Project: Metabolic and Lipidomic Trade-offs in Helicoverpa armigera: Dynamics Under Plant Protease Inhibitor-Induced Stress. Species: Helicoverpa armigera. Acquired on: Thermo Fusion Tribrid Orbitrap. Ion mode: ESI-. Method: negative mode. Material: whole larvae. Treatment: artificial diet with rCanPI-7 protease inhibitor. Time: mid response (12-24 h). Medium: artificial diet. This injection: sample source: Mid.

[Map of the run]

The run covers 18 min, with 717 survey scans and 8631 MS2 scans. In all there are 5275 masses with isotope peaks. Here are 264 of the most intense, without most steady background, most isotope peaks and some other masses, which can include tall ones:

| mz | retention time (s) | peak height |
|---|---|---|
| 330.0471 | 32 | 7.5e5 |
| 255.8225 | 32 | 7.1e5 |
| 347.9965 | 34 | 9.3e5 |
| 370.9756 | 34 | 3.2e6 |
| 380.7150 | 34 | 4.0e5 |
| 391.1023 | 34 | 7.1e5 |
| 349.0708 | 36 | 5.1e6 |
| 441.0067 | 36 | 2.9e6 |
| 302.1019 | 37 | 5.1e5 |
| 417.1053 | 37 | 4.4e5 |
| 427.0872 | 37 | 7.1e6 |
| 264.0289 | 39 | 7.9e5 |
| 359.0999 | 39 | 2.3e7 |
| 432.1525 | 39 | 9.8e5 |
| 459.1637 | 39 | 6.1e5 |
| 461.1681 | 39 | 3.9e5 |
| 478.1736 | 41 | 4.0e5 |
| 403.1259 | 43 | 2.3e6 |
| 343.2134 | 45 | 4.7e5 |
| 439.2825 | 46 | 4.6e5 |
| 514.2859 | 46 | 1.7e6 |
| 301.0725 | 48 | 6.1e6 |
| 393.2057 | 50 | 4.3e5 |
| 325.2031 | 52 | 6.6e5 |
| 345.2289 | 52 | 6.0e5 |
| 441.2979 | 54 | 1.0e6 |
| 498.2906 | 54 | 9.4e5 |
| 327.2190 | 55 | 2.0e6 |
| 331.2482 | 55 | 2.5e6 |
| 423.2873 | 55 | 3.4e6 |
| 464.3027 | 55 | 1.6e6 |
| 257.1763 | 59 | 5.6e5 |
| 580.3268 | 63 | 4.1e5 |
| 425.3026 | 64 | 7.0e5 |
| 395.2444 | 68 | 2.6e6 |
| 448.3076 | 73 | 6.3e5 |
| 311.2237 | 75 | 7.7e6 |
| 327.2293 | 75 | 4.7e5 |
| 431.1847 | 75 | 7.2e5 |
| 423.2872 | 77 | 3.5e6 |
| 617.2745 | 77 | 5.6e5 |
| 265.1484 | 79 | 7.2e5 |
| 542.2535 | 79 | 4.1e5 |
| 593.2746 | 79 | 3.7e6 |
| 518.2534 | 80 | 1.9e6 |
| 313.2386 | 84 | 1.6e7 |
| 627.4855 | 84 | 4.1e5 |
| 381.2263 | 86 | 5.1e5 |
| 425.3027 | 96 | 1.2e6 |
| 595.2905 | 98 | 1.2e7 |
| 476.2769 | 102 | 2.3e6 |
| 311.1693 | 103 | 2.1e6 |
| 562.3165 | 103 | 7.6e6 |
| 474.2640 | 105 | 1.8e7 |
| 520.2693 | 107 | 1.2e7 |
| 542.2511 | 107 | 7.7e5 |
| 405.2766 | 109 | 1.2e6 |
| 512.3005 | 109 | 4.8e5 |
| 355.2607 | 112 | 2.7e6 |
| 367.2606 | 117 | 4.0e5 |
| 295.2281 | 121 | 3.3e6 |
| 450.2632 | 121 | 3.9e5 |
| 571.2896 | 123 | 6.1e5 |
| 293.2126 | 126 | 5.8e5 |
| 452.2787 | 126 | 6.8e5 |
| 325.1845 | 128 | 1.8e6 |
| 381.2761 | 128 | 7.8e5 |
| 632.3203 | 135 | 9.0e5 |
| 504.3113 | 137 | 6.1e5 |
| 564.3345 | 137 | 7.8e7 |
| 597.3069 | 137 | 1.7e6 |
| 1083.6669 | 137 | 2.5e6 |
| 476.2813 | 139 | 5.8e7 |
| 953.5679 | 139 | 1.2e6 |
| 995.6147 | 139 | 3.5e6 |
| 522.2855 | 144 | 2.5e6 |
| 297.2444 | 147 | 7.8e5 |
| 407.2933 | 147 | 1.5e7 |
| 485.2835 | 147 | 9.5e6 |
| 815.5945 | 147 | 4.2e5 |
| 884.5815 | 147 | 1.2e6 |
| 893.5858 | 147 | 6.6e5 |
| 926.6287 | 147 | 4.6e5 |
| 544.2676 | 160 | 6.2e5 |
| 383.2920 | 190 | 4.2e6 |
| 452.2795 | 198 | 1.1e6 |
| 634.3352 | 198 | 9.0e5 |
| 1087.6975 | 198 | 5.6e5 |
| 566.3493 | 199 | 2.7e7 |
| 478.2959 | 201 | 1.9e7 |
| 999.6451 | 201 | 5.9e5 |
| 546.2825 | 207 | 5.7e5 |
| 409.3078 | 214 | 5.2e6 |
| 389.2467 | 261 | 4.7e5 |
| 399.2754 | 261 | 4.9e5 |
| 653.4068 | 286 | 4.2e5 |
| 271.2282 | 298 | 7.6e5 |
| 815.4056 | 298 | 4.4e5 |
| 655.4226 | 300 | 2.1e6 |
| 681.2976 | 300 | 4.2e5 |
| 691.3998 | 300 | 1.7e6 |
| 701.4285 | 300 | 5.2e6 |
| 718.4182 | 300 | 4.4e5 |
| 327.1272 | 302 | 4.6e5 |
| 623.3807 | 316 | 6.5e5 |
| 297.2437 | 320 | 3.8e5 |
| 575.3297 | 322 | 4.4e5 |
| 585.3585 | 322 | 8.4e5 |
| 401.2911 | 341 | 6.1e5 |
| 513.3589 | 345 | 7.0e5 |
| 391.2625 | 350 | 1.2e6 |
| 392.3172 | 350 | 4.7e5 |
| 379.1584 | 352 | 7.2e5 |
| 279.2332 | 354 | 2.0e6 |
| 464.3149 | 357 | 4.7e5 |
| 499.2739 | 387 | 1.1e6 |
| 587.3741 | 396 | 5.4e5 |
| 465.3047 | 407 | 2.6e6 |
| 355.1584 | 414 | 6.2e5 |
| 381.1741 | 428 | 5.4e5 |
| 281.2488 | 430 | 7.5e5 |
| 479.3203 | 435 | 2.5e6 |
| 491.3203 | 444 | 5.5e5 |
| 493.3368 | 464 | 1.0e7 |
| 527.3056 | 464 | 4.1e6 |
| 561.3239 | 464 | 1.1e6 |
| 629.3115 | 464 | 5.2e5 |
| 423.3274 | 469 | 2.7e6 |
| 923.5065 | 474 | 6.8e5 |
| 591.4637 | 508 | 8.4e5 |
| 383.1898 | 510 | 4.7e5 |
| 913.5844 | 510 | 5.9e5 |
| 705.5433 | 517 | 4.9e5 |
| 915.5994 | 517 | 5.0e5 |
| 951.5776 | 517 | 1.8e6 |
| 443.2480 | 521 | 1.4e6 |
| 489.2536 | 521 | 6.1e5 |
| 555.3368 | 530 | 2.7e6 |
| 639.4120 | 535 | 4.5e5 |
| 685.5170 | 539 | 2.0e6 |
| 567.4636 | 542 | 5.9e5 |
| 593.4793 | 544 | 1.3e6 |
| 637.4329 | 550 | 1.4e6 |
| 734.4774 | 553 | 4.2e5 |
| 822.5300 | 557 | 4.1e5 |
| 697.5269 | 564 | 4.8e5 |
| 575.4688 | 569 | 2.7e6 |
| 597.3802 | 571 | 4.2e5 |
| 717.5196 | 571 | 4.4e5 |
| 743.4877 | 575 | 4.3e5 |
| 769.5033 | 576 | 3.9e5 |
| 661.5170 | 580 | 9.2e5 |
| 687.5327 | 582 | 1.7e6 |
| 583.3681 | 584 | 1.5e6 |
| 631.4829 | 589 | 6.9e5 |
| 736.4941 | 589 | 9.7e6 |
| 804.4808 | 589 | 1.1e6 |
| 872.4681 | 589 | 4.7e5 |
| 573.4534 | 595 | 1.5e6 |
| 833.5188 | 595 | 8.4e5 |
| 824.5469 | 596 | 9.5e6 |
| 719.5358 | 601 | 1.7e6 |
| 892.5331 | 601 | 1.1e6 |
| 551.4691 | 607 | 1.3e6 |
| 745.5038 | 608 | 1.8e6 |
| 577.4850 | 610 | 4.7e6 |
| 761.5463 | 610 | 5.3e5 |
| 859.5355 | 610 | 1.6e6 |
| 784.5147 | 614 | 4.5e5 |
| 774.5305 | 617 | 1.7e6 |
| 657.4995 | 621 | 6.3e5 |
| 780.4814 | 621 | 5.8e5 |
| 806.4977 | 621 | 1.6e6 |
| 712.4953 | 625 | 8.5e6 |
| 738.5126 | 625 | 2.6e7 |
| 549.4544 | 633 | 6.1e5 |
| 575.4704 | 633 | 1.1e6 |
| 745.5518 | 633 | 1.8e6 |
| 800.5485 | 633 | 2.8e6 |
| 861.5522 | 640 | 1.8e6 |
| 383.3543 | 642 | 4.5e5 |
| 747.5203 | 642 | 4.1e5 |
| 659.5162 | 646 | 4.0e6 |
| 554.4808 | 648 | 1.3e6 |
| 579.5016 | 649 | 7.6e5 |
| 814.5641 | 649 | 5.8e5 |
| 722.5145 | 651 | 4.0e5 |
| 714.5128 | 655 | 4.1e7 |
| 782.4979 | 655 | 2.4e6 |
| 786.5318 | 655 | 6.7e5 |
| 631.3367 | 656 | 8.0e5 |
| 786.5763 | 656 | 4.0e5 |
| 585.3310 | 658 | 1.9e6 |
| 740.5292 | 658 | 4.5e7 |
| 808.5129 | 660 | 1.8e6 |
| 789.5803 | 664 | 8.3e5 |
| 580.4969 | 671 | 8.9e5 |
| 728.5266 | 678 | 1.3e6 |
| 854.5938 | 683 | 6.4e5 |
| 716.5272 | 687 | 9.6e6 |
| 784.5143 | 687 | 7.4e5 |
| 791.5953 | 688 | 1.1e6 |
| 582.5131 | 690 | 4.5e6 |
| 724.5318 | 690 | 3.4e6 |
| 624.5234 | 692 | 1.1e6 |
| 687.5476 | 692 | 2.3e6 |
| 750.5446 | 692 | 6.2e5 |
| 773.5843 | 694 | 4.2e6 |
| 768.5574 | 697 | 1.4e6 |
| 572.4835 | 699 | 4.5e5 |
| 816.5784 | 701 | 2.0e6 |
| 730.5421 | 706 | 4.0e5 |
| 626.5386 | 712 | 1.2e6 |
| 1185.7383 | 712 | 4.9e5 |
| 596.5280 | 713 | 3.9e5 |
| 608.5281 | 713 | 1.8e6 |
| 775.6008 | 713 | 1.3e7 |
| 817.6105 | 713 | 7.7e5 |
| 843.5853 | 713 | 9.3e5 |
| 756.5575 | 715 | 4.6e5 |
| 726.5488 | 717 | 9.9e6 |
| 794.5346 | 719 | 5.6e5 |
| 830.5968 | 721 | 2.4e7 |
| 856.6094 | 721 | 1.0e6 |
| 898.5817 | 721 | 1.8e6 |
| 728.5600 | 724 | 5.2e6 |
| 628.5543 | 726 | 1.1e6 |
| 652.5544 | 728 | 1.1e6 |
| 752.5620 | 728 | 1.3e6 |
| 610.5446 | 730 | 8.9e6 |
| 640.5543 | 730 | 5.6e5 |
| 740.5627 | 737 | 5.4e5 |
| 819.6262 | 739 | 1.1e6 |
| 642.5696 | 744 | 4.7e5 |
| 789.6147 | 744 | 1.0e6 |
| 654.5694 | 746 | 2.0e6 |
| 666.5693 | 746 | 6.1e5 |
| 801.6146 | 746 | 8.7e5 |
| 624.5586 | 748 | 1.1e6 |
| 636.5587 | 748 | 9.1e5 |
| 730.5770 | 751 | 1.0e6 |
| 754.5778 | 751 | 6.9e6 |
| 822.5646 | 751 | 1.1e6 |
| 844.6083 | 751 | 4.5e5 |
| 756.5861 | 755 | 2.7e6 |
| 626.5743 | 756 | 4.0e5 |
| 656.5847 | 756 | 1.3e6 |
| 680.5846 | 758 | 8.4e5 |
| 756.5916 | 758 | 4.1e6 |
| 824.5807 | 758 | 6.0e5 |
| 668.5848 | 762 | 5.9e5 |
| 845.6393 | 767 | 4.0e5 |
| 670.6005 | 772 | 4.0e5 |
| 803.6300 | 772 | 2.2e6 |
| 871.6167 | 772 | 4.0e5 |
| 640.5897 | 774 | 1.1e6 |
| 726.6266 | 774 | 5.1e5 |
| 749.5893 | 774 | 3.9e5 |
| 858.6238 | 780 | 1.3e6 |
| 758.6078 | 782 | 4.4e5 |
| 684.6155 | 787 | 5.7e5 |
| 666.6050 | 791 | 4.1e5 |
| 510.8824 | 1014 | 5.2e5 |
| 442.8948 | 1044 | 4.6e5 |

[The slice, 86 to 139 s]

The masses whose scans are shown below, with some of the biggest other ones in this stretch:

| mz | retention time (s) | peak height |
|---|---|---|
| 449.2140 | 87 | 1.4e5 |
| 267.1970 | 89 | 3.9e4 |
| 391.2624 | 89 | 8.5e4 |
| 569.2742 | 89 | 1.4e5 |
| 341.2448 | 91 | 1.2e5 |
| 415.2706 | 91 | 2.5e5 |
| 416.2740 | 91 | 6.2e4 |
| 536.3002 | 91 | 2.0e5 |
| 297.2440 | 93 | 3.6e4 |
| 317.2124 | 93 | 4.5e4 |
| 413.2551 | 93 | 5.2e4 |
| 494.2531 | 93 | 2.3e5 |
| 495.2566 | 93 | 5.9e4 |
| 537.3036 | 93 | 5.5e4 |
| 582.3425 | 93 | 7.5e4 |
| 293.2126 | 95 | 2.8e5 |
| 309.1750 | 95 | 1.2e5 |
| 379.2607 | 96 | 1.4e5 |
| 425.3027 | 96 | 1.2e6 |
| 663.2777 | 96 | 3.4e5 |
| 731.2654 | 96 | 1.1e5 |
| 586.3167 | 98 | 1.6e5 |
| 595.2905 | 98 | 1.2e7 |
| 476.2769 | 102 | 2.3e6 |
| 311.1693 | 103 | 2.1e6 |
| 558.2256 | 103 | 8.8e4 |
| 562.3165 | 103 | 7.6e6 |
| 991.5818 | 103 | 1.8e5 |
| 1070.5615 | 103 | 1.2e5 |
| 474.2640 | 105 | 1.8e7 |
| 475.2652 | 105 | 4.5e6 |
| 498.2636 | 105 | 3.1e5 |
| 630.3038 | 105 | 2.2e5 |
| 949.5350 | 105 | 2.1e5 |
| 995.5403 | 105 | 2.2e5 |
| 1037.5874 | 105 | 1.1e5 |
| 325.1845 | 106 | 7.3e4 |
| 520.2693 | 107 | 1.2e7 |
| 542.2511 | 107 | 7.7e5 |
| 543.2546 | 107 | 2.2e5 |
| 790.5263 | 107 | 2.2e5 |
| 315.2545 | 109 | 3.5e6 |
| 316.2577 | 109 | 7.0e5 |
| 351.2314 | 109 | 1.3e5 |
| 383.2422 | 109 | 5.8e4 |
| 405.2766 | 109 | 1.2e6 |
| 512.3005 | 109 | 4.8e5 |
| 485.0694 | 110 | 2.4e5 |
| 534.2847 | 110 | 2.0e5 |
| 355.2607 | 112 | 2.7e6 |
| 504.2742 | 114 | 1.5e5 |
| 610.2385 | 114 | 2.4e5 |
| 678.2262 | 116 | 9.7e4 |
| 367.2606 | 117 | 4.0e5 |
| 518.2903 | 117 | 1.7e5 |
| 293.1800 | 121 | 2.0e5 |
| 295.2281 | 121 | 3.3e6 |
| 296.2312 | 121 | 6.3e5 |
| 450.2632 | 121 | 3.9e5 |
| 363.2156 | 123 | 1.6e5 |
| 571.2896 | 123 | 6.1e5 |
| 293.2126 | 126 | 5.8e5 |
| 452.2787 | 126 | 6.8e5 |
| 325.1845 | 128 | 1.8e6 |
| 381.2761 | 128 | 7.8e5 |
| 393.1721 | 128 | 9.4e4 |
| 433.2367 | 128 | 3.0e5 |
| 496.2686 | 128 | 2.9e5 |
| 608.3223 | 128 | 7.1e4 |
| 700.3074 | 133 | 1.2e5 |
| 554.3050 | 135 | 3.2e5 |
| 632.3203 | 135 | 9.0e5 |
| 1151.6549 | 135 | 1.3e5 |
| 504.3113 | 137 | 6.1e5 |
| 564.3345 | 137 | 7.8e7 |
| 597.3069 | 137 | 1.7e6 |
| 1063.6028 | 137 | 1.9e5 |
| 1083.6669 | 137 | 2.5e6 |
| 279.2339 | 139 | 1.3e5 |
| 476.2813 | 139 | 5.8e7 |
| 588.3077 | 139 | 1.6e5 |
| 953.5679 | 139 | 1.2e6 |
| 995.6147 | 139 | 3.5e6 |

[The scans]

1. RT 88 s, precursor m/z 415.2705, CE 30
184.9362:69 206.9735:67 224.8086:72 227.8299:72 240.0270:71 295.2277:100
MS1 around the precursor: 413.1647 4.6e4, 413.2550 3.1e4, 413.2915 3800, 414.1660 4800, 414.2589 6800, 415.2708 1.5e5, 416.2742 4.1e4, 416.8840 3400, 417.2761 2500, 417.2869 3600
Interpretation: Tentative composition C22H39O7-. Some main peaks are unassigned, so the spectrum may be mixed.

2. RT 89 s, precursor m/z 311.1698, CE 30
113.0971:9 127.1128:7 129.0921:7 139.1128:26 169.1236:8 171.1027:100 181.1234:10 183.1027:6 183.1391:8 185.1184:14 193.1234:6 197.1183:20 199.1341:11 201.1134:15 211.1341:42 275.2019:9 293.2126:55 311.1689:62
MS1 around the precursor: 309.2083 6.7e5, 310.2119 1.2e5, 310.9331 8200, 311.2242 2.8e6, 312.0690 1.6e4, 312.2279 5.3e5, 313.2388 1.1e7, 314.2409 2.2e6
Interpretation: Tentative composition C17H27O3S-. The spectrum may be mixed.
Peak formulas, by exact mass: 113.0971 C7H13O- | 127.1128 C8H15O- | 129.0921 C7H13O2- | 139.1128 C9H15O- | 169.1236 C10H17O2- | 171.1027 C9H15O3- | 181.1234 C11H17O2- | 183.1027 C10H15O3- | 183.1391 C11H19O2- | 185.1184 C10H17O3- | 193.1234 C12H17O2- | 197.1183 C11H17O3- | 199.1341 C11H19O3- | 211.1341 C12H19O3- | 311.1689 C17H27O3S- precursor

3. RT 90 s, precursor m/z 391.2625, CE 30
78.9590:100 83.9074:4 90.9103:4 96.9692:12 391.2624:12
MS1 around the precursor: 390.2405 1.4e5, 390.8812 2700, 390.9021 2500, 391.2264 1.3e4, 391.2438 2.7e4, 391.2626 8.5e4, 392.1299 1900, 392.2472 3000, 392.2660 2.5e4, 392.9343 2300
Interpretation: Ion C20H40O5P-, likely [M-H]- of C20H41O5P; structure open.
Peak formulas, by exact mass: 78.9590 O3P- | 96.9692 H2O4P- | 391.2624 C20H40O5P- precursor
Structure candidates for C20H41O5P [M-H]-, most likely first: 14% (5-pentadecyloxolan-2-yl)methyl dihydrogen phosphate, CCCCCCCCCCCCCCCC1CCC(COP(=O)(O)O)O1 | 8% 2-[(Z)-octadec-9-enoxy]ethyl dihydrogen phosphate, CCCCCCCCC=CCCCCCCCCOCCOP(=O)(O)O | 4% 2-[(Z)-octadec-9-en-2-yl]oxyethyl dihydrogen phosphate, CCCCCCCCC=CCCCCCCC(C)OCCOP(=O)(O)O | 3% [(Z)-18-ethoxyoctadec-9-enyl] dihydrogen phosphate, CCOCCCCCCCCC=CCCCCCCCCOP(=O)(O)O | 71% none of these

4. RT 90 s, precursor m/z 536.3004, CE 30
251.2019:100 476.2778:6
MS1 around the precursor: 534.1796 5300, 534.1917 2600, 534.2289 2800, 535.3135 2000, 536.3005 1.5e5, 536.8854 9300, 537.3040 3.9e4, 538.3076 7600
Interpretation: Tentatively the lipid LPC 16:2 (C24H46NO7P, [M+HCOO]-).
Peak formulas, by exact mass: 251.2019 C16H27O2- | 476.2778 C23H43NO7P-

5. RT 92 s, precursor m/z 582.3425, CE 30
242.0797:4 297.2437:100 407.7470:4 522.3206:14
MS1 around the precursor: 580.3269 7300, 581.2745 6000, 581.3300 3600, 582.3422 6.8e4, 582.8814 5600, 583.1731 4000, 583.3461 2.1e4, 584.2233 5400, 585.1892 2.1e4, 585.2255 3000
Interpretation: Tentatively the lipid LPC 18:1;O (C26H52NO8P, [M+HCOO]-).
Peak formulas, by exact mass: 297.2437 C18H33O3- | 522.3206 C25H49NO8P-

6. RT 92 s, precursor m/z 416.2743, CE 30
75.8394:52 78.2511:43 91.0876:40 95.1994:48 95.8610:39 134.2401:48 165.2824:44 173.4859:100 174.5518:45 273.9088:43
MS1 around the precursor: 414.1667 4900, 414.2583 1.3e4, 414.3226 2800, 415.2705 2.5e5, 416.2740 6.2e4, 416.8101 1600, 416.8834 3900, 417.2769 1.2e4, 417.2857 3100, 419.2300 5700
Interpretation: Tentative composition C22H39O7-. What was isolated is the M+1 isotope of that ion.

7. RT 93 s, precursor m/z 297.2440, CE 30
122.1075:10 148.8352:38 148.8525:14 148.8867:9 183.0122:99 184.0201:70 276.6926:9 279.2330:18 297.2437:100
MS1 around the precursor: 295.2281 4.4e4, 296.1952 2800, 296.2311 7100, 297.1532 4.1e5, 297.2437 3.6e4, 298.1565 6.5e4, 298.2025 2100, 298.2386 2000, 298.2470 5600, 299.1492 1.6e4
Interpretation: Ion formula C18H33O3-; adduct and structure open. This scan alone may not settle the call. The spectrum may be mixed.

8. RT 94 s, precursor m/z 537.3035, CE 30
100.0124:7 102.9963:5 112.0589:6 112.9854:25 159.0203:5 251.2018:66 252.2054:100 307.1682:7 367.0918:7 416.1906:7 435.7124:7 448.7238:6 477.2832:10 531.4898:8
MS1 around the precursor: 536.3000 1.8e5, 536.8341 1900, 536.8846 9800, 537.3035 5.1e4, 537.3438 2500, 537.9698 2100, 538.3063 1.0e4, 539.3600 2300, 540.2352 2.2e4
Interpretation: Ion formula C25H47NO9P-; adduct and structure open. What was isolated is the M+1 isotope of that ion.

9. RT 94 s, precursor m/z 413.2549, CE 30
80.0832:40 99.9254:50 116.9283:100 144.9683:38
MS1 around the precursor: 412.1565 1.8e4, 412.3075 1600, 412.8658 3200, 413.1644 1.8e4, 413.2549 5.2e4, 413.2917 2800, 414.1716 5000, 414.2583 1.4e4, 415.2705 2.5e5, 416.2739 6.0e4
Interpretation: Tentative composition C22H37O7-. Some main peaks are unassigned, so the spectrum may be mixed.

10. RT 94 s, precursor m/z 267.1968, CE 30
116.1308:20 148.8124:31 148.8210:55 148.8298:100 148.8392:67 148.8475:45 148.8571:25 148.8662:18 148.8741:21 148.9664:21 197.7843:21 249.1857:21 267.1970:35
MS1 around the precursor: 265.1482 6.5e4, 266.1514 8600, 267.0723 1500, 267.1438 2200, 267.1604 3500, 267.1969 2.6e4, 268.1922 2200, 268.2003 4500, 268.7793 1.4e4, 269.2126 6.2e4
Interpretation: Tentative composition C16H27O3-. Another ion of the same compound would help confirm this. Some main peaks are unassigned, so the spectrum may be mixed.

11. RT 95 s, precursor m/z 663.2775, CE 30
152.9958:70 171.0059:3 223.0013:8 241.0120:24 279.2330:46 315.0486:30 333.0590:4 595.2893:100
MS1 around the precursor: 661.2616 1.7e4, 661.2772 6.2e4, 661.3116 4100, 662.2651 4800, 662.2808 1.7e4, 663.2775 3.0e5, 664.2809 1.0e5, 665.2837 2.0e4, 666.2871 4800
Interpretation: Tentative composition C30H48O14P-. Another ion of the same compound would help confirm this.
Peak formulas, by exact mass: 152.9958 C3H6O5P- | 223.0013 C6H8O7P- | 241.0120 C6H10O8P- | 279.2330 C18H31O2- | 315.0486 C9H16O10P-

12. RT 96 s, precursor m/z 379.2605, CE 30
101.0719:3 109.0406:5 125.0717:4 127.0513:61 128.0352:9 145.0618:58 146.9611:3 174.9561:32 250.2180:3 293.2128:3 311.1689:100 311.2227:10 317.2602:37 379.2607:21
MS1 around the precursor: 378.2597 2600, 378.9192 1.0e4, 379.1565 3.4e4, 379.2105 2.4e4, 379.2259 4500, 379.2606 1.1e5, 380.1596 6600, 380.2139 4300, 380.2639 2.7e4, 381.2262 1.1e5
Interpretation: Tentative composition C21H35N2O4-.
Peak formulas, by exact mass: 109.0406 C5H5N2O- | 125.0717 C6H9N2O- | 127.0513 C5H7N2O2- | 128.0352 C5H6NO3- | 145.0618 C5H9N2O3- | 311.2227 C18H31O4- | 317.2602 C20H33N2O- | 379.2607 C21H35N2O4- precursor

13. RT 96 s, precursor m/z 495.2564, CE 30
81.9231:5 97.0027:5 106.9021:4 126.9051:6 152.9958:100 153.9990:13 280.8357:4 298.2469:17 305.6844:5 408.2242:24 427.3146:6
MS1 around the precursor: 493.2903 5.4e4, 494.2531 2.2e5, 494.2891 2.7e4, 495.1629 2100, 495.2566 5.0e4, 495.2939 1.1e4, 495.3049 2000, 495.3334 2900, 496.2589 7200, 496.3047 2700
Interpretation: Ion formula C22H41NO9P-; adduct and structure open. What was isolated is the M+1 isotope of that ion.

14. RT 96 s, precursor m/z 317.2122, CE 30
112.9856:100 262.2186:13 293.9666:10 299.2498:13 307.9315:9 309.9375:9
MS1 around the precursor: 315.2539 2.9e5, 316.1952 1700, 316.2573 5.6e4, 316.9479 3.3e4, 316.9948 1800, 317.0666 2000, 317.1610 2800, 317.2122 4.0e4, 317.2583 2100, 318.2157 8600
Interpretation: Tentative composition C20H29O3-. Some main peaks are unassigned, so the spectrum may be mixed. The spectrum may be mixed.

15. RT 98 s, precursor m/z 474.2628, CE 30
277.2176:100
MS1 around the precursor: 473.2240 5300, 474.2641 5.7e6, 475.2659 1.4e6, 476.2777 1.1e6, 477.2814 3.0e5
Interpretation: Likely the lipid LPE 18:3 (C23H42NO7P, [M-H]-).
Peak formulas, by exact mass: 277.2176 C18H29O2-

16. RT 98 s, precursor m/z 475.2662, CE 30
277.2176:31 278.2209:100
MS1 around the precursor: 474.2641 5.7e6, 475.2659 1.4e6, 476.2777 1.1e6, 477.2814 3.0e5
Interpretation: Ion formula C23H41NO7P-; adduct and structure open. What was isolated is the M+1 isotope of that ion.

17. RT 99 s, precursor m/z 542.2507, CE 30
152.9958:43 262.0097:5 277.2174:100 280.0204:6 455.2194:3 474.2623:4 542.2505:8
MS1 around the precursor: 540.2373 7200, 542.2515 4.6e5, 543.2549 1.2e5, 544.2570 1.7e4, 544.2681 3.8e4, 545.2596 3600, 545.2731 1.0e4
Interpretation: Comes out with scan 15, and the two masses fit one molecule, C23H42NO7P, as [M-H]- there and [M-H+HCOONa]- here. Likely the lipid LPE 18:3 (C23H42NO7P, [M-H+HCOONa]-). Another ion of the same compound would help confirm this.
Peak formulas, by exact mass: 262.0097 C6H10NNaO7P- | 277.2174 C18H29O2- | 280.0204 C6H12NNaO8P- | 542.2505 C24H42NNaO9P- precursor

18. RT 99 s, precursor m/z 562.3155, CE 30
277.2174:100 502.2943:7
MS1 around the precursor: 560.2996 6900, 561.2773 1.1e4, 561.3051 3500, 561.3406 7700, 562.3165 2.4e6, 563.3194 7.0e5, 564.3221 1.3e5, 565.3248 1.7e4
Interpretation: Ion C27H49NO9P-, likely [M+HCOO]- of C26H48NO7P; structure open. Class: Glycerophospholipids.
Peak formulas, by exact mass: 277.2174 C18H29O2- | 502.2943 C25H45NO7P-

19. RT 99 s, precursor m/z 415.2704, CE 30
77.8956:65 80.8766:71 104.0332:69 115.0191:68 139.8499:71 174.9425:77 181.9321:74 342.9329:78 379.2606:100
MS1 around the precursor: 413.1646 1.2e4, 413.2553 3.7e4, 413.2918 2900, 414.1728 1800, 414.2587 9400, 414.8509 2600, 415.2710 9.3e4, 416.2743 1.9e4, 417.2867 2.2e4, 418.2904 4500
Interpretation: Tentative composition C22H39O7-. This scan alone may not settle the call. Some main peaks are unassigned, so the spectrum may be mixed.

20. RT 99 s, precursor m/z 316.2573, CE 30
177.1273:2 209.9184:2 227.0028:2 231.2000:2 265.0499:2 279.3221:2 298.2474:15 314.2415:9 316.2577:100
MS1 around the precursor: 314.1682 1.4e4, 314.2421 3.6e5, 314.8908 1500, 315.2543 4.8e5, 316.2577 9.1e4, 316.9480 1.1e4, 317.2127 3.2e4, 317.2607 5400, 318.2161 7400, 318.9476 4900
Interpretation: Tentative composition C18H35O4-. What was isolated is the M+1 isotope of that ion.

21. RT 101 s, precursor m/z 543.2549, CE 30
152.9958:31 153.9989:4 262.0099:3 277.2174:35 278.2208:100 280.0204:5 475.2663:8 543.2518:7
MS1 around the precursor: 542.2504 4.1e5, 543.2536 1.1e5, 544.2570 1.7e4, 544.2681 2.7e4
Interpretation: Formula: undetermined. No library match.

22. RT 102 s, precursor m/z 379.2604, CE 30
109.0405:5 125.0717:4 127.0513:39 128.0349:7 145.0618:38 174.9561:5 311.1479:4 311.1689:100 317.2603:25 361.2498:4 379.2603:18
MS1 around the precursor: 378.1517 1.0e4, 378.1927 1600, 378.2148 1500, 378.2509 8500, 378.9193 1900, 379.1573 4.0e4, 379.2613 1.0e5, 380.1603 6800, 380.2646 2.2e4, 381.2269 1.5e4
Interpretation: Tentative composition C21H35N2O4-.
Peak formulas, by exact mass: 109.0405 C5H5N2O- | 125.0717 C6H9N2O- | 127.0513 C5H7N2O2- | 128.0349 C5H6NO3- | 145.0618 C5H9N2O3- | 317.2603 C20H33N2O- | 361.2498 C21H33N2O3- | 379.2603 C21H35N2O4- precursor

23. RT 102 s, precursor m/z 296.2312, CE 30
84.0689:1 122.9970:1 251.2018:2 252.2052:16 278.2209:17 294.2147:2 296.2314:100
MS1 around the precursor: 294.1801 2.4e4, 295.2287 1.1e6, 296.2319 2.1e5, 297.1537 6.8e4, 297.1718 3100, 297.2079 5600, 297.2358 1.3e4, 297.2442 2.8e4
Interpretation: Tentative composition C18H31O3-. What was isolated is the M+1 isotope of that ion.

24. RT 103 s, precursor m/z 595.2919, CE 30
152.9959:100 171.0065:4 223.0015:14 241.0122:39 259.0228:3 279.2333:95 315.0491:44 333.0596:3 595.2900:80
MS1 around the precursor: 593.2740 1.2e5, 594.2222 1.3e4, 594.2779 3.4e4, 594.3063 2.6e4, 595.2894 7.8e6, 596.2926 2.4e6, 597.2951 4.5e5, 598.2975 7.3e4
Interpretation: Fragments are those of a lysophosphatidylinositol. Mass fits LPI 18:2, C27H49O12P, as [M-H]-.
Peak formulas, by exact mass: 152.9959 C3H6O5P- | 223.0015 C6H8O7P- | 241.0122 C6H10O8P- | 279.2333 C18H31O2- | 315.0491 C9H16O10P- | 595.2900 C27H48O12P- precursor

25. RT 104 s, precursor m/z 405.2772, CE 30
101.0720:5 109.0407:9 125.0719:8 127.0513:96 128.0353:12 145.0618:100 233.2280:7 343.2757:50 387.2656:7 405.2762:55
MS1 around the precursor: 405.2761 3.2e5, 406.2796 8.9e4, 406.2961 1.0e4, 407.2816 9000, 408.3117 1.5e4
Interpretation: Likely the lipid FA 18:3 amide of glutamine (C23H38N2O4, [M-H]-).
Peak formulas, by exact mass: 101.0720 C4H9N2O- | 109.0407 C5H5N2O- | 125.0719 C6H9N2O- | 127.0513 C5H7N2O2- | 128.0353 C5H6NO3- | 145.0618 C5H9N2O3- | 233.2280 C17H29- | 343.2757 C22H35N2O- | 387.2656 C23H35N2O3- | 405.2762 C23H37N2O4- precursor

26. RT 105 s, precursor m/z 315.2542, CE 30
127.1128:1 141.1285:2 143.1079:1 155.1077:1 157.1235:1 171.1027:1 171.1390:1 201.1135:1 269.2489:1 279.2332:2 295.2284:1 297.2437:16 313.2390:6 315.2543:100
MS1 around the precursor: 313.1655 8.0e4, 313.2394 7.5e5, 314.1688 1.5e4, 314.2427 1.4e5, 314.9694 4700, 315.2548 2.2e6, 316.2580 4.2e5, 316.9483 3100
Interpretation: [M-H]-, C18H36O4, CCCCCCCCC(O)C(O)CCCCCCCC(=O)O, 9,10-Dihydroxystearic acid [level 2] In shorthand, FA 18:0;O2. Branching and double-bond position are not determined by this spectrum.
Peak formulas, by exact mass: 127.1128 C8H15O- | 141.1285 C9H17O- | 155.1077 C9H15O2- | 171.1027 C9H15O3- | 171.1390 C10H19O2- | 201.1135 C10H17O4- | 279.2332 C18H31O2- | 297.2437 C18H33O3- | 315.2543 C18H35O4- precursor

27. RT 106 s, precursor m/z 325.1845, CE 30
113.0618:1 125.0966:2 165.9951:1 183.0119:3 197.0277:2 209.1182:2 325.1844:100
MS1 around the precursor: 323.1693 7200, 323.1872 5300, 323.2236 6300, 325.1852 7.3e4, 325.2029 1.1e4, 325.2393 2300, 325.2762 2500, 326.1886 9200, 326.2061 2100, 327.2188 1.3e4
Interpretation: Tentatively Dodecylbenzenesulfonic acid, CCCCCCCCCCCCc1ccc(S(=O)(=O)O)cc1 or a related isomer (C18H30O3S, [M-H]-).
Peak formulas, by exact mass: 113.0618 C6H9O2- | 125.0966 C8H13O- | 183.0119 C8H7O3S- | 197.0277 C9H9O3S- | 209.1182 C12H17O3- | 325.1844 C18H29O3S- precursor

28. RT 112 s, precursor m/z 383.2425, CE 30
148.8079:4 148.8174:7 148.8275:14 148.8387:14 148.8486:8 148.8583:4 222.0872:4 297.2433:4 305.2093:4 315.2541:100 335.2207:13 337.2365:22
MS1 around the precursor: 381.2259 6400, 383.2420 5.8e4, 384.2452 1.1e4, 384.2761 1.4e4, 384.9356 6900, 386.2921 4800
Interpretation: Elutes with scan 26, and the two masses fit one molecule, C18H36O4, as [M-H]- there and [M-H+HCOONa]- here. The ion is then C19H36NaO6-.
Peak formulas, by exact mass: 305.2093 C17H30NaO3- | 315.2541 C18H35O4- | 335.2207 C18H32NaO4- | 337.2365 C18H34NaO4-

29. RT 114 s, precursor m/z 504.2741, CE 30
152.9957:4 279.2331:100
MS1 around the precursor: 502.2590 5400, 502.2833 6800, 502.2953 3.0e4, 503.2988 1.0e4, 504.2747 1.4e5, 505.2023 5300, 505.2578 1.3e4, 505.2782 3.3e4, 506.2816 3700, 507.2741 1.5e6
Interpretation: Ion C24H43NO8P-, likely [M-H]- of C24H44NO8P; structure open. Class: Glycerophospholipids.
Peak formulas, by exact mass: 152.9957 C3H6O5P- | 279.2331 C18H31O2-
Structure candidates for C24H44NO8P [M-H]-, most likely first: 18% CCCCCC=CCC=CCCCCCCCC(=O)OCC(O)COP(=O)(O)OCCNC=O (in silico) | 6% CCCCC=CCC=CCCCCCCCC(=O)NCCOP(=O)(O)OCC(O)COC(C)=O | 76% none of these

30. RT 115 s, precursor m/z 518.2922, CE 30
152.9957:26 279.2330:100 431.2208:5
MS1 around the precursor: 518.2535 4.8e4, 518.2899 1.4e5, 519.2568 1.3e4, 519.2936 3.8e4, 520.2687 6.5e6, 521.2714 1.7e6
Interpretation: Ion C25H45NO8P-, likely [M-H]- of C25H46NO8P; structure open.
Peak formulas, by exact mass: 152.9957 C3H6O5P- | 279.2330 C18H31O2- | 431.2208 C21H36O7P-
Structure candidates for C25H46NO8P [M-H]-, most likely first: 42% CCCCCC=CCC=CCCCCCCCC(=O)OCC(O)COP(=O)(O)OCCNC(C)=O | 4% CCCCCC=CCC=CCCCCCCCC(=O)OC(CO)COP(=O)(O)OCCNC(C)=O (in silico) | 54% none of these

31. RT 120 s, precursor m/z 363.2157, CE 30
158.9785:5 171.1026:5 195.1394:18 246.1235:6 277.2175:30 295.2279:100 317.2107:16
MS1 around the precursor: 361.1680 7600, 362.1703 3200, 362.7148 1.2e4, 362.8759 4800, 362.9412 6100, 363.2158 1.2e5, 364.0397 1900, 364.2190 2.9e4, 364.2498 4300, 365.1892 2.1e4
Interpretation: Ion formula C19H32NaO5-; adduct and structure open. Another ion of the same compound would help confirm this.
Peak formulas, by exact mass: 171.1026 C9H15O3- | 195.1394 C12H19O2- | 277.2175 C18H29O2- | 295.2279 C18H31O3- | 317.2107 C18H30NaO3-

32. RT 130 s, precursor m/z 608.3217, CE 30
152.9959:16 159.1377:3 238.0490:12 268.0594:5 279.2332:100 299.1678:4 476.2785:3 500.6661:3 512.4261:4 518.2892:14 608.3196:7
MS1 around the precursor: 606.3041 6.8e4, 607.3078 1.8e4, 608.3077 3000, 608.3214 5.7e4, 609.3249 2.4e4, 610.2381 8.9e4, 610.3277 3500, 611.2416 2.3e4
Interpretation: Ion formula C28H51NO11P-; adduct and structure open. Another ion of the same compound would help confirm this.
Peak formulas, by exact mass: 152.9959 C3H6O5P- | 238.0490 C7H13NO6P- | 268.0594 C8H15NO7P- | 279.2332 C18H31O2- | 518.2892 C25H45NO8P- | 608.3196 C28H51NO11P- precursor

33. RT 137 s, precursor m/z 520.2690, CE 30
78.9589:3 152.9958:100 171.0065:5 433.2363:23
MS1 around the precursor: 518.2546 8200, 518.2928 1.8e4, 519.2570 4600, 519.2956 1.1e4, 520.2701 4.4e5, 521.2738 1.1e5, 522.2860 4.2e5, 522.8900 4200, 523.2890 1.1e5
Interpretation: This mass peaks at the same time as that of scan 15, and together they fit one molecule, C23H42NO7P, as [M-H]- there and [M+HCOO]- here. Going by this scan only: Lipid LPS 18:2 (C24H44NO9P, [M-H]-), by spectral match. Double-bond position and branching are not determined.
Peak formulas, by exact mass: 78.9589 O3P- | 152.9958 C3H6O5P- | 171.0065 C3H8O6P- | 433.2363 C21H38O7P-

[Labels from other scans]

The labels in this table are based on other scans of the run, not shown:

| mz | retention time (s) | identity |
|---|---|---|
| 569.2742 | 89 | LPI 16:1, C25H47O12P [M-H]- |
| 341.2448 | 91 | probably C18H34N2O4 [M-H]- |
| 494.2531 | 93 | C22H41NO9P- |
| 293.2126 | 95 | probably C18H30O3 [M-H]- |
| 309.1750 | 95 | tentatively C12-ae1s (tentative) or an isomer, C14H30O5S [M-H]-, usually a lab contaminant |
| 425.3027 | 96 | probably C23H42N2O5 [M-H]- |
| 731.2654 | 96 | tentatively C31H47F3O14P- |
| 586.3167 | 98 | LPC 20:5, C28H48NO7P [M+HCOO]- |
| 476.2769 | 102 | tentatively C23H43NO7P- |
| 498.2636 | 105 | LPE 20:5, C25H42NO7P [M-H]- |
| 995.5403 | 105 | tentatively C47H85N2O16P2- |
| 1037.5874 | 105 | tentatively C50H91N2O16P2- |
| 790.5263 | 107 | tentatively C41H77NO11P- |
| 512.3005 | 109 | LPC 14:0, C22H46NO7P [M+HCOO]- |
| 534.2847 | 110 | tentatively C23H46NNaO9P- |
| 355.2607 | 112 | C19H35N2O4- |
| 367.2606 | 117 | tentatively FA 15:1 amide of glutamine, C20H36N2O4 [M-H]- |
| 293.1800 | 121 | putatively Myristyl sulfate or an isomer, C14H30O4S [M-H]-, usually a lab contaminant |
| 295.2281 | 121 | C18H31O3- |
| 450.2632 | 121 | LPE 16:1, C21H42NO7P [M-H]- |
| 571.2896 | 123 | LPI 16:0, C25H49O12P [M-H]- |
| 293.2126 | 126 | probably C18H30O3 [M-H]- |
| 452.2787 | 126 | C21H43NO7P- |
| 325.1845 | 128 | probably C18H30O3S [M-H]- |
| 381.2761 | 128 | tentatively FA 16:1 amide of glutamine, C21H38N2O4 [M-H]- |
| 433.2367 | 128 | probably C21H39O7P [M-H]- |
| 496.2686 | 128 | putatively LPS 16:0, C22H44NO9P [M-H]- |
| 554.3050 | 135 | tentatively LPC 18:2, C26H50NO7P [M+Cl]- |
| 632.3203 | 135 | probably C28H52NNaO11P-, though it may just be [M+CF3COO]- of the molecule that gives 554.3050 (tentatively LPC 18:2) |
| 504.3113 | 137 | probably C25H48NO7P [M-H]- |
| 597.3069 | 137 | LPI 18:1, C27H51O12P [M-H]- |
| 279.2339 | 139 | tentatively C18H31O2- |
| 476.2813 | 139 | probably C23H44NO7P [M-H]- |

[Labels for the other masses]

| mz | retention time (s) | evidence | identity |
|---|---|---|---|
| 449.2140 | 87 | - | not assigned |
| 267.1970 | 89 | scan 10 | tentatively C16H27O3- (the spectrum may be mixed) |
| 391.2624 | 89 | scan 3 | probably C20H41O5P [M-H]- |
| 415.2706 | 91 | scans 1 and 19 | tentatively C22H39O7- (the spectrum may be mixed) |
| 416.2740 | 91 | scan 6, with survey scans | probably an isotope peak of 415.2706 |
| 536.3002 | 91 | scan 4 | tentatively LPC 16:2, C24H46NO7P [M+HCOO]- |
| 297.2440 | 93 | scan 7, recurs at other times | probably C18H33O3- (the spectrum may be mixed) (perhaps background, or a peak's tail) |
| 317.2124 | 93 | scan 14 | tentatively C20H29O3- (the spectrum may be mixed) |
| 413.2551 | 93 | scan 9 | tentatively C22H37O7- (the spectrum may be mixed) |
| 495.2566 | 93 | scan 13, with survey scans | probably an isotope peak of 494.2531 |
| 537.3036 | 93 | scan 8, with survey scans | probably an isotope peak of 536.3002 |
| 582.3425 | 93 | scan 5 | tentatively LPC 18:1;O, C26H52NO8P [M+HCOO]- |
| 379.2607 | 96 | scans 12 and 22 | tentatively C21H35N2O4- |
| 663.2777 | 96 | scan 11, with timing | tentatively C30H48O14P-, though it may just be [M-H+HCOONa]- of the molecule that gives 595.2905 (LPI 18:2) |
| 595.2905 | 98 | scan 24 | LPI 18:2, C27H49O12P [M-H]- |
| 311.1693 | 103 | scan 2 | tentatively C17H27O3S- (the spectrum may be mixed) |
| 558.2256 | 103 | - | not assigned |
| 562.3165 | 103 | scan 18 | probably C26H48NO7P [M+HCOO]- |
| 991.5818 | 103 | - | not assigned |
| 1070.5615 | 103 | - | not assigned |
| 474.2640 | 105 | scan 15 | likely LPE 18:3, C23H42NO7P [M-H]- |
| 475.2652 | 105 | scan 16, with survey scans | probably an isotope peak of 474.2640 |
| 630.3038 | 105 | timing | probably [M+HCOO+HCOONa]- of the molecule that gives 562.3165 (C26H48NO7P) |
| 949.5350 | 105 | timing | probably [2M-H]- of the molecule that gives 474.2640 (likely LPE 18:3) |
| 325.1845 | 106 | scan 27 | tentatively Dodecylbenzenesulfonic acid or an isomer, C18H30O3S [M-H]-, usually a lab contaminant |
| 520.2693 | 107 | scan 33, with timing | putatively LPS 18:2, C24H44NO9P [M-H]-, though it may just be [M+HCOO]- of the molecule that gives 474.2640 (likely LPE 18:3) |
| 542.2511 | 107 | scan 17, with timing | probably [M-H+HCOONa]- of the molecule that gives 474.2640 (likely LPE 18:3) |
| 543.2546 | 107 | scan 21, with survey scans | probably an isotope peak of 542.2511 |
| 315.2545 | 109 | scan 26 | putatively 9,10-Dihydroxystearic acid or an isomer, C18H36O4 [M-H]- |
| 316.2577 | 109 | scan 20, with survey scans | probably an isotope peak of 315.2545 |
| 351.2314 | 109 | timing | probably [M+Cl]- of the molecule that gives 315.2545 (putatively 9,10-Dihydroxystearic acid or an isomer) |
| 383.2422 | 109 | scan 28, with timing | probably [M-H+HCOONa]- of the molecule that gives 315.2545 (putatively 9,10-Dihydroxystearic acid or an isomer) |
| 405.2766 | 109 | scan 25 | likely FA 18:3 amide of glutamine, C23H38N2O4 [M-H]- |
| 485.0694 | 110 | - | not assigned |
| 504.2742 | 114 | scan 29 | probably C24H44NO8P [M-H]- |
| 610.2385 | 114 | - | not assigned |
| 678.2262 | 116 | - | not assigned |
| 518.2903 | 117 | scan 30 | probably C25H46NO8P [M-H]- |
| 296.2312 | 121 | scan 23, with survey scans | probably an isotope peak of 295.2281 |
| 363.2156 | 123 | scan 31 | probably C19H32NaO5- |
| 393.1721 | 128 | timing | probably [M-H+HCOONa]- of the molecule that gives 325.1845 (C18H30O3S) |
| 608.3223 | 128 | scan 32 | probably C28H51NO11P- |
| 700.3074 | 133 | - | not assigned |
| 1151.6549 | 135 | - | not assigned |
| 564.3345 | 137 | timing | probably [M+HCOO]- of the molecule that gives 554.3050 (tentatively LPC 18:2) |
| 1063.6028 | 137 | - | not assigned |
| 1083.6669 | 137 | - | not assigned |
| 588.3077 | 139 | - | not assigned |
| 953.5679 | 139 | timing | probably [2M-H]- of the molecule that gives 476.2813 (C23H44NO7P) |
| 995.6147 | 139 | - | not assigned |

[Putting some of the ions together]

- At 103 s, 2 masses probably come from one molecule, C26H48NO7P: 562.3165 [M+HCOO]- and 630.3038 [M+HCOO+HCOONa]-.
- At 105 s, 3 masses probably come from one molecule, likely LPE 18:3 (C23H42NO7P): 474.2640 [M-H]-, 542.2511 [M-H+HCOONa]- and 949.5350 [2M-H]-.
- At 109 s, 3 masses probably come from one molecule, putatively 9,10-Dihydroxystearic acid or an isomer (C18H36O4): 315.2545 [M-H]-, 351.2314 [M+Cl]- and 383.2422 [M-H+HCOONa]-.
- At 128 s, 2 masses probably come from one molecule, C18H30O3S: 325.1845 [M-H]- and 393.1721 [M-H+HCOONa]-.
- At 135 s, 2 masses probably come from one molecule, tentatively LPC 18:2 (C26H50NO7P): 554.3050 [M+Cl]- and 564.3345 [M+HCOO]-.
- At 139 s, 2 masses probably come from one molecule, C23H44NO7P: 476.2813 [M-H]- and 953.5679 [2M-H]-.